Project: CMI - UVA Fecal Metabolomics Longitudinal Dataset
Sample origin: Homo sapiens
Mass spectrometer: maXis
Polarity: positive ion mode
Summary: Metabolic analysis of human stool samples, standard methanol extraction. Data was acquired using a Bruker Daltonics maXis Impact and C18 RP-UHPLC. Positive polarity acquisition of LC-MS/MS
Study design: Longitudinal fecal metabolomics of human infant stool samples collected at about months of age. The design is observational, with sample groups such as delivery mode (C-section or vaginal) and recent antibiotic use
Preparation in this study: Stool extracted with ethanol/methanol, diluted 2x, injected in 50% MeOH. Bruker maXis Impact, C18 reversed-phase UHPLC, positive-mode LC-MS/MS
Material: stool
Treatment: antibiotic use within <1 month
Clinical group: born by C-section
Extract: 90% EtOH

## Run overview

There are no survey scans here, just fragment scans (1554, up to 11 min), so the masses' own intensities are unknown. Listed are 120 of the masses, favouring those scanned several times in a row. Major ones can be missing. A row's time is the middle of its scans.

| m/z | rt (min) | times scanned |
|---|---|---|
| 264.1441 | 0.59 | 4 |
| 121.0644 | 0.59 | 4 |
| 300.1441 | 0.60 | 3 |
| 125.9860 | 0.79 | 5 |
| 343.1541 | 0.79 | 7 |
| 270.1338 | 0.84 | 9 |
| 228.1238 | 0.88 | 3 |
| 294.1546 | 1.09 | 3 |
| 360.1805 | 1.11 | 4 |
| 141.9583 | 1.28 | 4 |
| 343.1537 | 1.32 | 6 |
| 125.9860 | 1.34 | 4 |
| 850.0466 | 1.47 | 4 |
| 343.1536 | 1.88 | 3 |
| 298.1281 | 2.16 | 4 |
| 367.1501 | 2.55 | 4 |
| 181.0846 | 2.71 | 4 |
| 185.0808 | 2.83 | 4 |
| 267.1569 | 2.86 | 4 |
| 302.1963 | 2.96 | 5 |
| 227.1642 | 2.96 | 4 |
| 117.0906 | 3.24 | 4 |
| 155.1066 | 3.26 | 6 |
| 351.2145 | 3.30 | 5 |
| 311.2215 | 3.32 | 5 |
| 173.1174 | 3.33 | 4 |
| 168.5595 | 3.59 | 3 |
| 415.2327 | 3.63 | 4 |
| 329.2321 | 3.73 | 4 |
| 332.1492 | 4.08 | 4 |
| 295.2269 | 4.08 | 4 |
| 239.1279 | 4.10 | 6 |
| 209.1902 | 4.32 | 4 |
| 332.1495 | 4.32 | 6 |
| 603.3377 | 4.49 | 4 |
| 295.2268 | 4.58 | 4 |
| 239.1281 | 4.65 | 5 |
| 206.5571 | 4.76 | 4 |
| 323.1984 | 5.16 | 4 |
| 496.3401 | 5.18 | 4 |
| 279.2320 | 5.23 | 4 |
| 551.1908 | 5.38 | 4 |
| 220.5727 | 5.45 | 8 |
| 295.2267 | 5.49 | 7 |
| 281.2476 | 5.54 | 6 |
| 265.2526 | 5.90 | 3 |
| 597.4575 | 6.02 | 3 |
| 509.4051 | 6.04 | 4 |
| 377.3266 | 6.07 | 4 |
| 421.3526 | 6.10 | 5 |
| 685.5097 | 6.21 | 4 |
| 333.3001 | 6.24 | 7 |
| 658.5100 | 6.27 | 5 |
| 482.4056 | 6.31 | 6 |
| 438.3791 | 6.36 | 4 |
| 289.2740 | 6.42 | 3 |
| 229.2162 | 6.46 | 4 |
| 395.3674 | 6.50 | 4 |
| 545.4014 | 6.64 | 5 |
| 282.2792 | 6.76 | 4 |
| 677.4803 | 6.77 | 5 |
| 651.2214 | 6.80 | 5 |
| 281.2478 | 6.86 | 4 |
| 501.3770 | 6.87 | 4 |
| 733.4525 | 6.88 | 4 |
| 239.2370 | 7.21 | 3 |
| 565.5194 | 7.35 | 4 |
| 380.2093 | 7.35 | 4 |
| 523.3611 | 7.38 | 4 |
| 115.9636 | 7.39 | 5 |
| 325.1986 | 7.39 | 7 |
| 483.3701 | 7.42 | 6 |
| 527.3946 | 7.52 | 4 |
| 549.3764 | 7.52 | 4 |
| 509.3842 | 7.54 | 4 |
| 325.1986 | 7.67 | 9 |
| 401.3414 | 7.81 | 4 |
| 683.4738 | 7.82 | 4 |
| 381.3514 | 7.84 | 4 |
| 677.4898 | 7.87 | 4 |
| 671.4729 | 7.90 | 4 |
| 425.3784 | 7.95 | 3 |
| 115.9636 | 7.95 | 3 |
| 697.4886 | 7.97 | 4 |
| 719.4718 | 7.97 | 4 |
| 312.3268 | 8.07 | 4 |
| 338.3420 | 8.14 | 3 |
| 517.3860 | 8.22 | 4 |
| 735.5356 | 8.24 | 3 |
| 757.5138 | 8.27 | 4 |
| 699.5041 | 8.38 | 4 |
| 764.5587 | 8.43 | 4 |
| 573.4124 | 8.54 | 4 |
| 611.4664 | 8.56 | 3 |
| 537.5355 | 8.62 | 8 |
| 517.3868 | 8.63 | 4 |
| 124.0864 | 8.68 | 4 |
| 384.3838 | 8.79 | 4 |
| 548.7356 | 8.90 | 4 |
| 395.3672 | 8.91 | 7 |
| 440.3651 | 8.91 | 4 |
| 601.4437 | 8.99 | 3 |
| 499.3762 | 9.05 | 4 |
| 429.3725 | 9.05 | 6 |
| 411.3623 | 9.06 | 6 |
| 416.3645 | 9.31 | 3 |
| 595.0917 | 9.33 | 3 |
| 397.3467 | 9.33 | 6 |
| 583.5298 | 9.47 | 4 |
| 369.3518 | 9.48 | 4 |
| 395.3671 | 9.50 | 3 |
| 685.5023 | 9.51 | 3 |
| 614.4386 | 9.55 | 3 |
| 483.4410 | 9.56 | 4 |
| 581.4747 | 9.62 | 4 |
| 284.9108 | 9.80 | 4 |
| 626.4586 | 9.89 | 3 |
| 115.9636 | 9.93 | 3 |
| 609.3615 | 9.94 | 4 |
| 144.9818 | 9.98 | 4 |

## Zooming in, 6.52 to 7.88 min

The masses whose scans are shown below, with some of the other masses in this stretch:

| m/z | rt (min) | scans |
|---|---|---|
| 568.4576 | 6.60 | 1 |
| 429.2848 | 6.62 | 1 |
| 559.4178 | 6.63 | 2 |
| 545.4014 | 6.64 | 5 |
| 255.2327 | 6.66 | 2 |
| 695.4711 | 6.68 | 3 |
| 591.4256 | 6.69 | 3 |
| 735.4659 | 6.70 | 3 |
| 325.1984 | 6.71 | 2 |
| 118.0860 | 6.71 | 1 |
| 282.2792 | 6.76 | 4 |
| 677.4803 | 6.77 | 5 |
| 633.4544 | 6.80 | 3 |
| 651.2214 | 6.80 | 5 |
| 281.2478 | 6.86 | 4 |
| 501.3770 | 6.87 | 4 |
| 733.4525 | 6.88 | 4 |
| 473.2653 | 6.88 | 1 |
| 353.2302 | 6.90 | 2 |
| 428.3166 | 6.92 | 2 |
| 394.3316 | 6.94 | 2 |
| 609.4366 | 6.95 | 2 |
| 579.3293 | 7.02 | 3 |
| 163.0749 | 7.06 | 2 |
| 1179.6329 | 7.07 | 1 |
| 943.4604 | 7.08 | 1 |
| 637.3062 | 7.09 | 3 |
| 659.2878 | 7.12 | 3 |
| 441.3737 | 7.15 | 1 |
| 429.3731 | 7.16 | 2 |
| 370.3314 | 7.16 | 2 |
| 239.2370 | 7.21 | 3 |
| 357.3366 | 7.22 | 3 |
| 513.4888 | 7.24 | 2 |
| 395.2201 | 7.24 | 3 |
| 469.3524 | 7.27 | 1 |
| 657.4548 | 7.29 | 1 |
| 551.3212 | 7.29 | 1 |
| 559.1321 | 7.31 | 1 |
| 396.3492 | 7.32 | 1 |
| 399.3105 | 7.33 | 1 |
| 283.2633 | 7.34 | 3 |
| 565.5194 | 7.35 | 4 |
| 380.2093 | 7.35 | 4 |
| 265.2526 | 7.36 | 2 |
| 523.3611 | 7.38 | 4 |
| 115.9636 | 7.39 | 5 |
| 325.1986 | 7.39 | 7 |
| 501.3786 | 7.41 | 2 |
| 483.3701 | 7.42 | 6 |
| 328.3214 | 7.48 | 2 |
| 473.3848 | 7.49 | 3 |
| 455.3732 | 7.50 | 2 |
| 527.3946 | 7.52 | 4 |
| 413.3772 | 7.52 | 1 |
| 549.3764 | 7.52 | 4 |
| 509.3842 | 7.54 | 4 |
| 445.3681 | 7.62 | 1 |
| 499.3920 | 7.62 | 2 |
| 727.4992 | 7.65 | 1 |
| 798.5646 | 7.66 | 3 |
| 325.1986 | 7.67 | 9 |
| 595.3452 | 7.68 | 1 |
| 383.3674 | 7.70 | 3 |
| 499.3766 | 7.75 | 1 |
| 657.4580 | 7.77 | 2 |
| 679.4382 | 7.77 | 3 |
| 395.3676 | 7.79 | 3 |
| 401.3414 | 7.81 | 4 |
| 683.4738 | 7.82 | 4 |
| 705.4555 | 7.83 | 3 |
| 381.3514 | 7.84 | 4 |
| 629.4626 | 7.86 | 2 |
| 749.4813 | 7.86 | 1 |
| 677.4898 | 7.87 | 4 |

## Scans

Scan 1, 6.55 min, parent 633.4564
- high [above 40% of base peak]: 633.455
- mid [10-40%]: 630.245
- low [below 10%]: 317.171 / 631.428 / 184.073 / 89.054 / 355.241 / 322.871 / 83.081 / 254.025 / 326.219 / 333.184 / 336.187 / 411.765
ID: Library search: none. No formula scored well.

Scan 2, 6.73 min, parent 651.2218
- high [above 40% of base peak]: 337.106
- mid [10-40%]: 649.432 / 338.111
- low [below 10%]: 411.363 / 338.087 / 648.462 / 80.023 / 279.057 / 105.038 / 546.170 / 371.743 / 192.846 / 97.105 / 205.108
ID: Tentative composition C36H36NaO10+. A better scan would help confirm this. (p = 0.81).
Annotated peaks:
337.106: C20H17O5+

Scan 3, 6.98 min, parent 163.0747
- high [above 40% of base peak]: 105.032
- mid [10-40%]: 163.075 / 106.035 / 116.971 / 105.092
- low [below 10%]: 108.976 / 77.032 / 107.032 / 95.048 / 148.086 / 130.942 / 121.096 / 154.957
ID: C10H11O2+; most likely C10H10O2 as [M+H]+. No structure assigned. A better scan would help confirm this. (p = 0.76).
Annotated peaks:
105.032: C7H5O+ (C3H6O lost)
163.075: C10H11O2+ precursor
Candidates for C10H10O2 [M+H]+, with the chance of each:
Benzoylacetone, CC(=O)CC(=O)c1ccccc1 (32%)
Allyl benzoate, C=CCOC(=O)c1ccccc1 (4%)
3-methyl-2,4-benzodioxepine, CC1OC=c2ccccc2=CO1 (4%)
none of these (60%)

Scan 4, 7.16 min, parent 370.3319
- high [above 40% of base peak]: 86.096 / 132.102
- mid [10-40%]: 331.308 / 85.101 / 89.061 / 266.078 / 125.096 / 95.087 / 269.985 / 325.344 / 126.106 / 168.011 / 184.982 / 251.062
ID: The ion is C22H44NO3+. (p = 1.00).
Annotated peaks:
85.101: C6H13+
86.096: C5H12N+
125.096: C8H13O+
132.102: C6H14NO2+

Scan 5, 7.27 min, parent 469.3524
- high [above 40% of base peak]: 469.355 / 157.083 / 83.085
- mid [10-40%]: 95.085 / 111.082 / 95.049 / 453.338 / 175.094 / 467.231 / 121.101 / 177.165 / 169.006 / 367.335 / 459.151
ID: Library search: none. No formula scored well. Small ions: 121.101 C9H13+, 95.049 C6H7O+, 83.085 C6H11+.

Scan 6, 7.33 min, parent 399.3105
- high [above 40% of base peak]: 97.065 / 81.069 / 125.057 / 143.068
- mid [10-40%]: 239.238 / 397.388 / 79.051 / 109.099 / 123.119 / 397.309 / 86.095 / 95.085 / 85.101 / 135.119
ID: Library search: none. No formula scored well. Small ions: 97.065 C6H9O+, 85.101 C6H13+.

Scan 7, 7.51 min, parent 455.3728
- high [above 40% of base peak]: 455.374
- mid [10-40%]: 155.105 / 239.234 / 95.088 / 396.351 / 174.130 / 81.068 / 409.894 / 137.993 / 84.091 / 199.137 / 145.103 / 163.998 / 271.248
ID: Tentative composition C27H51O5+. Another ion of the same compound would help confirm this. Some main peaks are unassigned, so the spectrum may be mixed.

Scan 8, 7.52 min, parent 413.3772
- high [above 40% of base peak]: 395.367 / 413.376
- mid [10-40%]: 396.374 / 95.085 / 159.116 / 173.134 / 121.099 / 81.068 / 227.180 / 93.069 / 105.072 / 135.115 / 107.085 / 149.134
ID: The ion is C29H49O+. (p = 1.00).
Annotated peaks:
93.069: C7H9+
95.085: C7H11+
107.085: C8H11+
159.116: C12H15+
395.367: C29H47+ (H2O lost)
396.374: C29H48+•
413.376: C29H49O+ precursor

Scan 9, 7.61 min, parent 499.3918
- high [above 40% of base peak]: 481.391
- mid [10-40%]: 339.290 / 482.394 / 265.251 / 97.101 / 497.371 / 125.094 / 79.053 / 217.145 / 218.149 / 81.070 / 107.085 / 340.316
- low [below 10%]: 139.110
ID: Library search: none. No formula scored well. Small ions: 107.085 C8H11+, 97.101 C7H13+, 81.070 C6H9+.

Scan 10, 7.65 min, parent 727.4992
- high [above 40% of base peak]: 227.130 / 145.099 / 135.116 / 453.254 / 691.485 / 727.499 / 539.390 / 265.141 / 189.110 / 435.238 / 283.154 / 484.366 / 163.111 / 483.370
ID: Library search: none. No formula scored well. Small ions: 163.111 C11H15O+, 135.116 C10H15+.

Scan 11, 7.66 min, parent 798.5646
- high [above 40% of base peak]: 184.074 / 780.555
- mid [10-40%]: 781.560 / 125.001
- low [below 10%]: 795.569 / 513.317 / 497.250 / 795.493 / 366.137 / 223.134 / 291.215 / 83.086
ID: Probably PC 36:4;O, C44H80NO9P, as [M+H]+. (p = 0.75).
Annotated peaks:
83.086: C6H11+
184.074: C5H15NO4P+
291.215: C15H31O5+
513.317: C24H50O9P+
780.555: C44H79NO8P+ (H2O lost)

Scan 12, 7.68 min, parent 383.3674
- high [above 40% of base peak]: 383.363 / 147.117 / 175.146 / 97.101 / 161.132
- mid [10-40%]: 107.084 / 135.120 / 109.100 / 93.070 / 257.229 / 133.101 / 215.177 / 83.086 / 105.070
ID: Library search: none. No formula scored well. Small ions: 161.132 C12H17+, 133.101 C10H13+, 105.070 C8H9+, 97.101 C7H13+, 93.070 C7H9+, 83.086 C6H11+.

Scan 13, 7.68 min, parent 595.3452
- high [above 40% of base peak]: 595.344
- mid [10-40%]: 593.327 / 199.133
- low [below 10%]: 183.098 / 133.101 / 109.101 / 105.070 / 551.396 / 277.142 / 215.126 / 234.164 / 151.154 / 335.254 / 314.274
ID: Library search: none. No formula scored well. Small ions: 133.101 C10H13+, 109.101 C8H13+, 105.070 C8H9+.

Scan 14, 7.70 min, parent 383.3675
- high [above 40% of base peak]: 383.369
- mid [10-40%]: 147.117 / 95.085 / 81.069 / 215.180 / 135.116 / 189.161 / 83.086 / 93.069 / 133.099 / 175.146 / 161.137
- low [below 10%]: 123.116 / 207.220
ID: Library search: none. No formula scored well. Small ions: 147.117 C11H15+, 135.116 C10H15+, 95.085 C7H11+, 93.069 C7H9+.

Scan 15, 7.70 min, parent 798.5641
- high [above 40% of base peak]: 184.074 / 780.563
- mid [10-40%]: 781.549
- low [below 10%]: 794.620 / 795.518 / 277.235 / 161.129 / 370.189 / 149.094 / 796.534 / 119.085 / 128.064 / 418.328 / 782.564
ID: Probably PC 36:4;O, C44H80NO9P, as [M+H]+. (p = 0.75).
Annotated peaks:
119.085: C9H11+

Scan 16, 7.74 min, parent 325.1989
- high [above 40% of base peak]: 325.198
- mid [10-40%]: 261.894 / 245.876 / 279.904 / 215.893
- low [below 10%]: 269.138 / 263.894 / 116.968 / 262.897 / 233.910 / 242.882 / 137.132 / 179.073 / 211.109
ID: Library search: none. No formula scored well. Small ions: 137.132 C10H17+.

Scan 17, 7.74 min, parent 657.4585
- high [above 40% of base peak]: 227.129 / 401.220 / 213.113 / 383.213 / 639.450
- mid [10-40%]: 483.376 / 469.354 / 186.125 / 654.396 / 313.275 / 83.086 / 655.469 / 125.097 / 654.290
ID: Tentative composition C36H65O10+. A better scan would help confirm this.

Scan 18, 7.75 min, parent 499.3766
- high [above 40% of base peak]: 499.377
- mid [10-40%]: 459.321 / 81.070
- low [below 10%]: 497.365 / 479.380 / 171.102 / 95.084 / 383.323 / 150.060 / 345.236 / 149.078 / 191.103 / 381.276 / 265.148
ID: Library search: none. No formula scored well. Small ions: 81.070 C6H9+.

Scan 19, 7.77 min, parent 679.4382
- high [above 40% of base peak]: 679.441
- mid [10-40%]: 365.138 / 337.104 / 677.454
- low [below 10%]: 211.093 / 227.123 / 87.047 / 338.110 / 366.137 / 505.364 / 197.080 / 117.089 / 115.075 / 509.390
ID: Tentative composition C36H64NaO10+. Another ion of the same compound would help confirm this.

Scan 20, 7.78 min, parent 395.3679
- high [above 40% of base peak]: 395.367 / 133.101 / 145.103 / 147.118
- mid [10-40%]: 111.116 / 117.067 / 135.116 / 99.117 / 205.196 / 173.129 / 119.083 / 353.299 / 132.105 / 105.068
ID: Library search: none. No formula scored well. Small ions: 173.129 C8H17N2O2+, 133.101 C10H13+, 111.116 C8H15+, 99.117 C7H15+.

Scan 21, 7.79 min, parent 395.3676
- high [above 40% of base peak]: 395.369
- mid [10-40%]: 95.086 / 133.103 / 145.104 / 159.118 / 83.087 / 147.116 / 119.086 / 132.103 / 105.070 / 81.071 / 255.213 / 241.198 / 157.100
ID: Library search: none. No formula scored well. Small ions: 105.070 C8H9+, 95.086 C7H11+.

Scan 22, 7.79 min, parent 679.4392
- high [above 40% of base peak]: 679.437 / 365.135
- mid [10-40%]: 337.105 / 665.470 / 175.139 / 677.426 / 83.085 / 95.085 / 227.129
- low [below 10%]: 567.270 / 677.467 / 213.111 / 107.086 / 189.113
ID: Tentative composition C36H64NaO10+. (p = 0.59).
Annotated peaks:
83.085: C6H11+
95.085: C7H11+
107.086: C8H11+
213.111: C11H17O4+
679.437: C36H64NaO10+ precursor

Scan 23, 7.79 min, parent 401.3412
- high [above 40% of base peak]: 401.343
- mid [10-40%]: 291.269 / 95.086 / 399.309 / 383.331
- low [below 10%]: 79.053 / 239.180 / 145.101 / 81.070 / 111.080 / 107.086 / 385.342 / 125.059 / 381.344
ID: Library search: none. No formula scored well. Losses from the precursor: H2O to 383.331. Small ions: 145.101 C11H13+, 125.059 C7H9O2+, 95.086 C7H11+, 81.070 C6H9+.

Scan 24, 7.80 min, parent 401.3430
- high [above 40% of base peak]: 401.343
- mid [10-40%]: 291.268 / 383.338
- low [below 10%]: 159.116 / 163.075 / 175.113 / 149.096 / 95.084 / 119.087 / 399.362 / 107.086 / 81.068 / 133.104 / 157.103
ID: Tentative composition C27H45O2+. A better scan would help confirm this.

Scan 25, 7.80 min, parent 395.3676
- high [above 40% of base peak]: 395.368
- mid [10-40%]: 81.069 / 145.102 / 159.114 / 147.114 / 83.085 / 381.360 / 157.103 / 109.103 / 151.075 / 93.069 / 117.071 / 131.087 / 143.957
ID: Tentative composition C29H47+. A better scan would help confirm this.

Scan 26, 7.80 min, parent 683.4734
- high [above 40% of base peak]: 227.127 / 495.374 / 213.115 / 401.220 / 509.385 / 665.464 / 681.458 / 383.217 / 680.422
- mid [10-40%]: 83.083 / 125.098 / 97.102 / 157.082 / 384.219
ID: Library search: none. No formula scored well. Small ions: 97.102 C7H13+.

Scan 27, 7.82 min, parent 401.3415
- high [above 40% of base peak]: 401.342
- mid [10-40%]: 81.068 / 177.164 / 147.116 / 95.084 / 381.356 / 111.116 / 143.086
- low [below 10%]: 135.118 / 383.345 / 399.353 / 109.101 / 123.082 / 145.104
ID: Tentative composition C27H45O2+.

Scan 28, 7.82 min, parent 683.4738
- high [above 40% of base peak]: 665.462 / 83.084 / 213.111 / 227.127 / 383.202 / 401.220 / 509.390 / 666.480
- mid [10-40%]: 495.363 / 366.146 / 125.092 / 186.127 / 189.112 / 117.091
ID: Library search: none. No formula scored well. Losses from the precursor: H2O to 665.462.

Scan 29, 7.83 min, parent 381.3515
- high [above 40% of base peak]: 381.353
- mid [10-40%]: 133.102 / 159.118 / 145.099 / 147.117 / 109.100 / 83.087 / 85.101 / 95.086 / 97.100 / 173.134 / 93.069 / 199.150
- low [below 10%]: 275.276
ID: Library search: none. No formula scored well. Small ions: 97.100 C7H13+, 95.086 C7H11+, 93.069 C7H9+, 85.101 C6H13+.

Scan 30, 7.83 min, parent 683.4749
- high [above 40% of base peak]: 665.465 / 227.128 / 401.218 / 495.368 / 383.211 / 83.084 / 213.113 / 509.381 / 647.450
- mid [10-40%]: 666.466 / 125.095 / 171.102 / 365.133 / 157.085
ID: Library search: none. No formula scored well.

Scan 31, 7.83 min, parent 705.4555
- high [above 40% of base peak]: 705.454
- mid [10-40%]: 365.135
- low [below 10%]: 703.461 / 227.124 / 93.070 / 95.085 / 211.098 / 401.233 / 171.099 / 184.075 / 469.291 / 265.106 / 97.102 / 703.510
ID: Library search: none. No formula scored well. Small ions: 95.085 C7H11+, 93.070 C7H9+.

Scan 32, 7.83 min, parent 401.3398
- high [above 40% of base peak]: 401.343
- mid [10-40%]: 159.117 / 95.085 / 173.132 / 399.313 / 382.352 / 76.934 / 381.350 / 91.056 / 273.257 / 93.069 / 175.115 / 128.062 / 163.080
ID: The ion is C27H45O2+. A better scan would help confirm this.

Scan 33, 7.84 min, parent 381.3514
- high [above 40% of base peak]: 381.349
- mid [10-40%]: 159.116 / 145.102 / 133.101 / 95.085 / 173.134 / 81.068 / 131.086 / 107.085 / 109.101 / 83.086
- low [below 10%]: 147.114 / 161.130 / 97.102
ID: Tentative composition C28H45+. A better scan would help confirm this.

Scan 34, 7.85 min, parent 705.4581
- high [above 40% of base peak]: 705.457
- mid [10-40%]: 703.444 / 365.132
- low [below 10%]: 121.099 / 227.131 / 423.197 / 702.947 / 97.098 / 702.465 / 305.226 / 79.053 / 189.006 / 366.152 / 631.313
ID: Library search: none. No formula scored well. Small ions: 79.053 C6H7+.

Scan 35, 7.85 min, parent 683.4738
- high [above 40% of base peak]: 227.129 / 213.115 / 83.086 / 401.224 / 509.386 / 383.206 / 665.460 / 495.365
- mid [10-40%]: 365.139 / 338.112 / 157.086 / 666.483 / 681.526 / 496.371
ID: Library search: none. No formula scored well. Losses from the precursor: H2O to 665.460. Small ions: 83.086 C6H11+.

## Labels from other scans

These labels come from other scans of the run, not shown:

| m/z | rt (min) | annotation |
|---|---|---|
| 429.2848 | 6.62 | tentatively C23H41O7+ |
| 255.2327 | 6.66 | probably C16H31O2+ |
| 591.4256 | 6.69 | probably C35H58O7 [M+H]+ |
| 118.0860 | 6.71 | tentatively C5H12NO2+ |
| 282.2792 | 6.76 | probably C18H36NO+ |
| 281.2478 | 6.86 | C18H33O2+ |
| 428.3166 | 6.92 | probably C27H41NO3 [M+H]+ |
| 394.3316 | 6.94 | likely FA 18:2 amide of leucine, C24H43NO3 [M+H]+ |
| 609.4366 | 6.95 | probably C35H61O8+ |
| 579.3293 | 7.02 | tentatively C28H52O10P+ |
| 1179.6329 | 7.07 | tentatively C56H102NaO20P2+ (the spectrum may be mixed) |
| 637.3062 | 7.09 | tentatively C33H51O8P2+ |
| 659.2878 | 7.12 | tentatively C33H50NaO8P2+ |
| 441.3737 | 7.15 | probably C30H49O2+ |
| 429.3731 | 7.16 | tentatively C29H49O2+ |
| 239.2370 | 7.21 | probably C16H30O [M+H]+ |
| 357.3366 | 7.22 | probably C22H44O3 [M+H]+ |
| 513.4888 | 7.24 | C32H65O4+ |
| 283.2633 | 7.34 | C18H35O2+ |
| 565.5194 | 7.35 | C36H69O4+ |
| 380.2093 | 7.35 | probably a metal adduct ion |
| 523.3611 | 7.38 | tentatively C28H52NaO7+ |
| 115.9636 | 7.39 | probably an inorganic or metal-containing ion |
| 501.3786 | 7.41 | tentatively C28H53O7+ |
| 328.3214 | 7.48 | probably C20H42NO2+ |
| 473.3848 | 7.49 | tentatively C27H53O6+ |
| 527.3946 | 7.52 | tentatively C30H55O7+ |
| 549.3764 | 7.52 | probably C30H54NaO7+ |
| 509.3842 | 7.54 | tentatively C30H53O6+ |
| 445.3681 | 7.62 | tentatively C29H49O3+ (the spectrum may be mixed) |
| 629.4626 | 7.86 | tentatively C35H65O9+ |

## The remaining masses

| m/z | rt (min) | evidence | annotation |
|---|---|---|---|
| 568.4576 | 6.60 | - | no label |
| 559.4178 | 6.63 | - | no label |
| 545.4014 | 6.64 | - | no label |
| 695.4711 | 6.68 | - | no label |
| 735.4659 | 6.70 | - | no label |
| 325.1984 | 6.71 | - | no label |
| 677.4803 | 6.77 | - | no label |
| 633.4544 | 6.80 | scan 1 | no label |
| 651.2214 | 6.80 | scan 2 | tentatively C36H36NaO10+ |
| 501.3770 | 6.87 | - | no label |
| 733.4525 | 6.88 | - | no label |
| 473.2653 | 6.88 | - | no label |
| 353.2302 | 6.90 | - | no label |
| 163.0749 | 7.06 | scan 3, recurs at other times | probably C10H10O2 [M+H]+ (perhaps background, or a peak's tail) |
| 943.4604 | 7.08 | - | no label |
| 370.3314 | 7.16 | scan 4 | C22H44NO3+ |
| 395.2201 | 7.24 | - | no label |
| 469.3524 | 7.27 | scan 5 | no label |
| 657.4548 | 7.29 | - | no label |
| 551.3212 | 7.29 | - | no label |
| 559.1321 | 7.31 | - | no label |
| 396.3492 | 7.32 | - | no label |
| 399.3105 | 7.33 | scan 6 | no label |
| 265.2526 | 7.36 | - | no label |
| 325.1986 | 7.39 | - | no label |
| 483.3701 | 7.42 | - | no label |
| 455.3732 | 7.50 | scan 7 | tentatively C27H51O5+ (the spectrum may be mixed) |
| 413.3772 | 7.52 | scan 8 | C29H49O+ |
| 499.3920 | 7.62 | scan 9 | no label |
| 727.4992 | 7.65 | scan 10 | no label |
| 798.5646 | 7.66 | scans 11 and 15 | likely PC 36:4;O, C44H80NO9P [M+H]+ |
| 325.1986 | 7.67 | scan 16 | no label |
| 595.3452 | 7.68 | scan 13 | no label |
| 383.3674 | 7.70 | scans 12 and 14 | no label |
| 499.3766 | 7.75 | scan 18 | no label |
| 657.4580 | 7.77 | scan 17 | tentatively C36H65O10+ |
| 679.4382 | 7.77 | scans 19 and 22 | tentatively C36H64NaO10+ |
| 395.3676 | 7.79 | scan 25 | tentatively C29H47+ |
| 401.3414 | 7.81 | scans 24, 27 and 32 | tentatively C27H45O2+ |
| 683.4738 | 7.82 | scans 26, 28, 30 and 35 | no label |
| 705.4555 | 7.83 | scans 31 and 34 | no label |
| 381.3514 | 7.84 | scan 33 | tentatively C28H45+ |
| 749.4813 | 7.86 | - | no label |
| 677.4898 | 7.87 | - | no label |